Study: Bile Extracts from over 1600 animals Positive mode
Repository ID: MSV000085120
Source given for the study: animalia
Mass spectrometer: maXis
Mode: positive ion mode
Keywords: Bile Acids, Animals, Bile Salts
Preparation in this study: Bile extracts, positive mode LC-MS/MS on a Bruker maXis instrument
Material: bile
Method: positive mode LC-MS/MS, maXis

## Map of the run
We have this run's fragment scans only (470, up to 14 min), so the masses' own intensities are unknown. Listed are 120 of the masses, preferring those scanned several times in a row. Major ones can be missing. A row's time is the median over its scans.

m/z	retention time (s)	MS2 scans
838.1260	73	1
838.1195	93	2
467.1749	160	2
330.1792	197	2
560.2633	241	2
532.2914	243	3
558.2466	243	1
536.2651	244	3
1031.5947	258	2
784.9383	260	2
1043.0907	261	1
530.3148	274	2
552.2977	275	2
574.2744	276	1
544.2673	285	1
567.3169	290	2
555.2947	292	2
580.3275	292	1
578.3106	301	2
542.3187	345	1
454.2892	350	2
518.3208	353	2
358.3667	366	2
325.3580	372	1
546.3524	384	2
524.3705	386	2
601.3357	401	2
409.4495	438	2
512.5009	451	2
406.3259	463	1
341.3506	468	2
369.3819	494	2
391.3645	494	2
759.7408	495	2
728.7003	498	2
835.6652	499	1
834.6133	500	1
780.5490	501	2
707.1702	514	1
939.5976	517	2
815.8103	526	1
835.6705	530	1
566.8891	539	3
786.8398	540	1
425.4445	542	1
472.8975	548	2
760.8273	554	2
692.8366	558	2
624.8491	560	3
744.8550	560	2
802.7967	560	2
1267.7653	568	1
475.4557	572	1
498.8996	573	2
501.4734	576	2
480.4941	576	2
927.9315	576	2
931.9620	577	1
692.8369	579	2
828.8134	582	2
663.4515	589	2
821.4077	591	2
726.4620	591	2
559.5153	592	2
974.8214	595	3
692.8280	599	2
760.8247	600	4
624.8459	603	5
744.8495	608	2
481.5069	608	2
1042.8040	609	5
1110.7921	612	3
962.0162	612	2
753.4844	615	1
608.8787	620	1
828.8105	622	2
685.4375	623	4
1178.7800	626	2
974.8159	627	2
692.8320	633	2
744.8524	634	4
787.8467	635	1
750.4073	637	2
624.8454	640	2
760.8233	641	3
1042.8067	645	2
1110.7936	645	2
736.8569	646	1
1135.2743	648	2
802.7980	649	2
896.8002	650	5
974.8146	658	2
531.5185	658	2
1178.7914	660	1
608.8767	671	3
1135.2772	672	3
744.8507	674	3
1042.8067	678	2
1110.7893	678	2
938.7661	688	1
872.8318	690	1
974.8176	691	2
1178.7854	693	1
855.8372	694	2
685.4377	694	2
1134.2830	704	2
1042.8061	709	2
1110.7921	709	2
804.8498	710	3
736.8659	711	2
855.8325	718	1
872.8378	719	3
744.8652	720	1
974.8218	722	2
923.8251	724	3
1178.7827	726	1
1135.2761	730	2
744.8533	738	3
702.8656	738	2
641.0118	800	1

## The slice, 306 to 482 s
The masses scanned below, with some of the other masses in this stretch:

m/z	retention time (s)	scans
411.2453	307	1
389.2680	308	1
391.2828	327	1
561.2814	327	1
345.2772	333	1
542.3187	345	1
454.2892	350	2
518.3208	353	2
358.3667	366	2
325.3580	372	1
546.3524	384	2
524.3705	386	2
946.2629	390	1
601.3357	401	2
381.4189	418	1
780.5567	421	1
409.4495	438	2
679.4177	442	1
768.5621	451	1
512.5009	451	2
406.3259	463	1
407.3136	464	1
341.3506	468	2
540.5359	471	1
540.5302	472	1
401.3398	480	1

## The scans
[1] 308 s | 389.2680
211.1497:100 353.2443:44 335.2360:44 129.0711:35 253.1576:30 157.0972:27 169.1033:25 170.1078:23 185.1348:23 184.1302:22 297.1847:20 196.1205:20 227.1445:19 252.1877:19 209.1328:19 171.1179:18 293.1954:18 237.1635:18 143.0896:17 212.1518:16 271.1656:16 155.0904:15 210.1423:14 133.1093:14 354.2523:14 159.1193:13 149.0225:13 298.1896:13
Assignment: The ion is C24H37O4+. This scan alone may not settle the call.

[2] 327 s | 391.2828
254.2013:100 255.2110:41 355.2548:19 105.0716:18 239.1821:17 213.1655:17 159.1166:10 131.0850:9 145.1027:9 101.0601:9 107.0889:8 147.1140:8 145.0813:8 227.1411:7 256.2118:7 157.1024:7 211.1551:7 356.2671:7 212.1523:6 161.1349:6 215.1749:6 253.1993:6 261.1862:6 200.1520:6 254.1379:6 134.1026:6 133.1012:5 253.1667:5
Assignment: The ion is C24H39O4+. This scan alone may not settle the call. (p = 0.94).
Peaks:
101.0601 = C5H9O2+
131.0850 = C10H11+
133.1012 = C10H13+
159.1166 = C12H15+
255.2110 = C19H27+
261.1862 = C17H25O2+

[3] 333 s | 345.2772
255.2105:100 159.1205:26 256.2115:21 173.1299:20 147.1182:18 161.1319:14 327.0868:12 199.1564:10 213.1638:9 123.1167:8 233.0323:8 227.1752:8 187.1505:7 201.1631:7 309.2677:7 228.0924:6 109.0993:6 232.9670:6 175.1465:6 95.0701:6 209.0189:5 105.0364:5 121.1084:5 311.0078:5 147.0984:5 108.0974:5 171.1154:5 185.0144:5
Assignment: Best ion formula, uncertain: C23H37O2+. (p = 0.73).
Peaks:
123.1167 = C9H15+
161.1319 = C12H17+
171.1154 = C13H15+
175.1465 = C13H19+
201.1631 = C15H21+
213.1638 = C16H21+
255.2105 = C19H27+ (C4H10O2 lost)

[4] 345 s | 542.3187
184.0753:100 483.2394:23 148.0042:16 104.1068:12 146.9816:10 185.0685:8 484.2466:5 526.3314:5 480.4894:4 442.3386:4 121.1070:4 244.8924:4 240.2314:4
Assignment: Best ion formula, uncertain: C26H50NNaO7P+. (p = 0.73).
Peaks:
104.1068 = C5H14NO+
146.9816 = C2H5NaO4P+
184.0753 = C12H10NO+
442.3386 = C23H50NNaO3P+ (C3O4 lost)
484.2466 = C22H40NNaO7P+ (C4H10 lost)

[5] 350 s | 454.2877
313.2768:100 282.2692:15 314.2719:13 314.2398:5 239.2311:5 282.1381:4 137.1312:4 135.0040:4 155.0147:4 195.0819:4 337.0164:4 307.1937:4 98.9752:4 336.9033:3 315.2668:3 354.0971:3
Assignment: The ion is C21H45NO7P+. This scan alone may not settle the call.

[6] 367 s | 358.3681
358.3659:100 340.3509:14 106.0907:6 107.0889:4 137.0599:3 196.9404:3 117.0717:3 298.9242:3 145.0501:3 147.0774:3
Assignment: The ion is C22H48NO2+. This scan alone may not settle the call.

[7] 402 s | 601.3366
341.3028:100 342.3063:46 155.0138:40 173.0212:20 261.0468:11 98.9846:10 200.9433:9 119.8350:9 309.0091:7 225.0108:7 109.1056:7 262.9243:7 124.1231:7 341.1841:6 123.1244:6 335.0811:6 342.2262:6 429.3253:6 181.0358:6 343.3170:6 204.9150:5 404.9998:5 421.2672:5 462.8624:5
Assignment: Likely the lipid LPI 18:0 (C27H53O12P, [M+H]+). (p = 0.74).
Peaks:
98.9846 = H4O4P+
173.0212 = C3H10O6P+
200.9433 = C2H2O9P+
341.3028 = C21H41O3+
343.3170 = C21H43O3+
421.2672 = C21H42O6P+

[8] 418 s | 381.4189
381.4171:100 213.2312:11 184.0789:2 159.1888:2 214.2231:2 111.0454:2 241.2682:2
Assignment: Best ion formula, uncertain: C25H53N2+. This scan alone may not settle the call. (p = 0.71).
Peaks:
213.2312 = C13H29N2+
381.4171 = C25H53N2+ precursor

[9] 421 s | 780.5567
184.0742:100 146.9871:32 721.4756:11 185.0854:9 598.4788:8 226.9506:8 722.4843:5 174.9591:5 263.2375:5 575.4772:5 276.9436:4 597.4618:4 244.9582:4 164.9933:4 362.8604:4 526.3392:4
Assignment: Likely the lipid PC 36:5 (C44H78NO8P, [M+H]+). (p = 0.80).
Peaks:
263.2375 = C18H31O+
575.4772 = C33H68O5P+
721.4756 = C41H70O8P+ (C3H9N lost)

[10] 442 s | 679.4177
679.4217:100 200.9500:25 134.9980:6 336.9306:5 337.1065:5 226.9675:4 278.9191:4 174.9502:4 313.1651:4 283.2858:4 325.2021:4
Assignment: Best ion formula, uncertain: C39H60NaO8+. This scan alone may not settle the call.

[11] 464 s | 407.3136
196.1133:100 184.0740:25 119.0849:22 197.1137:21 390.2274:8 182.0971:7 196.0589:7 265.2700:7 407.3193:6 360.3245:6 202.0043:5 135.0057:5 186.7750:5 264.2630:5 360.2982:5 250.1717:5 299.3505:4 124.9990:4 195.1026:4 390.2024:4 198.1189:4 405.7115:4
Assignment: The ion is C23H44NaO4+. This ion alone may not settle the call.

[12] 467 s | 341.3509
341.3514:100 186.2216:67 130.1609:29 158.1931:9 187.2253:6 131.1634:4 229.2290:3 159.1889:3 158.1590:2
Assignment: Best ion formula, uncertain: C21H45N2O+. This scan alone may not settle the call. (p = 0.72).
Peaks:
186.2216 = C12H28N+
229.2290 = C13H29N2O+
341.3514 = C21H45N2O+ precursor
Candidates for C21H44N2O [M+H]+, with the chance of each:
16% 1-dodecyl-3-octylurea, CCCCCCCCCCCCNC(=O)NCCCCCCCC
84% none of these

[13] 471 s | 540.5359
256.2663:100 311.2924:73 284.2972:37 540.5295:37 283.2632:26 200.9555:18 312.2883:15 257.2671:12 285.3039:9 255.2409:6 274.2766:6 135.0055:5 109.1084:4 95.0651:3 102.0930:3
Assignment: Best ion formula, uncertain: C34H70NO3+. This scan alone may not settle the call.

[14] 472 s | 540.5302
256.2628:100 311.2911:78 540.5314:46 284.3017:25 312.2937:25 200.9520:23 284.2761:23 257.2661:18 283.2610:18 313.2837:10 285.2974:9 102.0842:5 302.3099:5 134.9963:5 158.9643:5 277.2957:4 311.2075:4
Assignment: Best ion formula, uncertain: C34H70NO3+. This scan alone may not settle the call. (p = 0.76).
Peaks:
256.2628 = C16H34NO+
283.2610 = C18H35O2+
311.2911 = C20H39O2+
540.5314 = C34H70NO3+ precursor

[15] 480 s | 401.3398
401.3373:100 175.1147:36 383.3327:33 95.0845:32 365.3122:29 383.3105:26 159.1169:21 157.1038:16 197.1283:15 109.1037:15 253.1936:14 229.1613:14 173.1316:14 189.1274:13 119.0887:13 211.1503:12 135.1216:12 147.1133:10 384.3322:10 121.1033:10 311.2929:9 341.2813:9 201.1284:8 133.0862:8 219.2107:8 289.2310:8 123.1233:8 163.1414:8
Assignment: The ion is C27H45O2+.

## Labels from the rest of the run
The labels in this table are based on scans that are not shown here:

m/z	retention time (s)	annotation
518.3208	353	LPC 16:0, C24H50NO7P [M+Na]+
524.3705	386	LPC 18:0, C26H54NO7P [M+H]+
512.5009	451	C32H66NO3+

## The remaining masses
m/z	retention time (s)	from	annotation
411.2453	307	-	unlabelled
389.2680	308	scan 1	probably C24H37O4+
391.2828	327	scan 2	probably C24H39O4+
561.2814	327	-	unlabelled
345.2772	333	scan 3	tentatively C23H37O2+
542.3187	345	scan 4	tentatively C26H50NNaO7P+
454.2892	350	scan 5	probably C21H45NO7P+
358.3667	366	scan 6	probably C22H48NO2+
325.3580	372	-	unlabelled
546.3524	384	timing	probably [M+Na]+ of the molecule that gives 524.3705 (LPC 18:0)
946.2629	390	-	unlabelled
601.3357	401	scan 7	likely LPI 18:0, C27H53O12P [M+H]+
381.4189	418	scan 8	tentatively C25H53N2+
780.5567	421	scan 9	likely PC 36:5, C44H78NO8P [M+H]+
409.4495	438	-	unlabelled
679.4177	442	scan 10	tentatively C39H60NaO8+
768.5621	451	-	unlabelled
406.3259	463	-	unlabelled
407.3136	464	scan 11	probably C23H44NaO4+
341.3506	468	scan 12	tentatively C21H45N2O+
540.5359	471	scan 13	tentatively C34H70NO3+
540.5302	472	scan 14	tentatively C34H70NO3+
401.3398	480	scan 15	probably C27H45O2+

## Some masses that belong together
- At 386 s, 2 masses probably come from one molecule, LPC 18:0 (C26H54NO7P): 524.3705 [M+H]+ and 546.3524 [M+Na]+.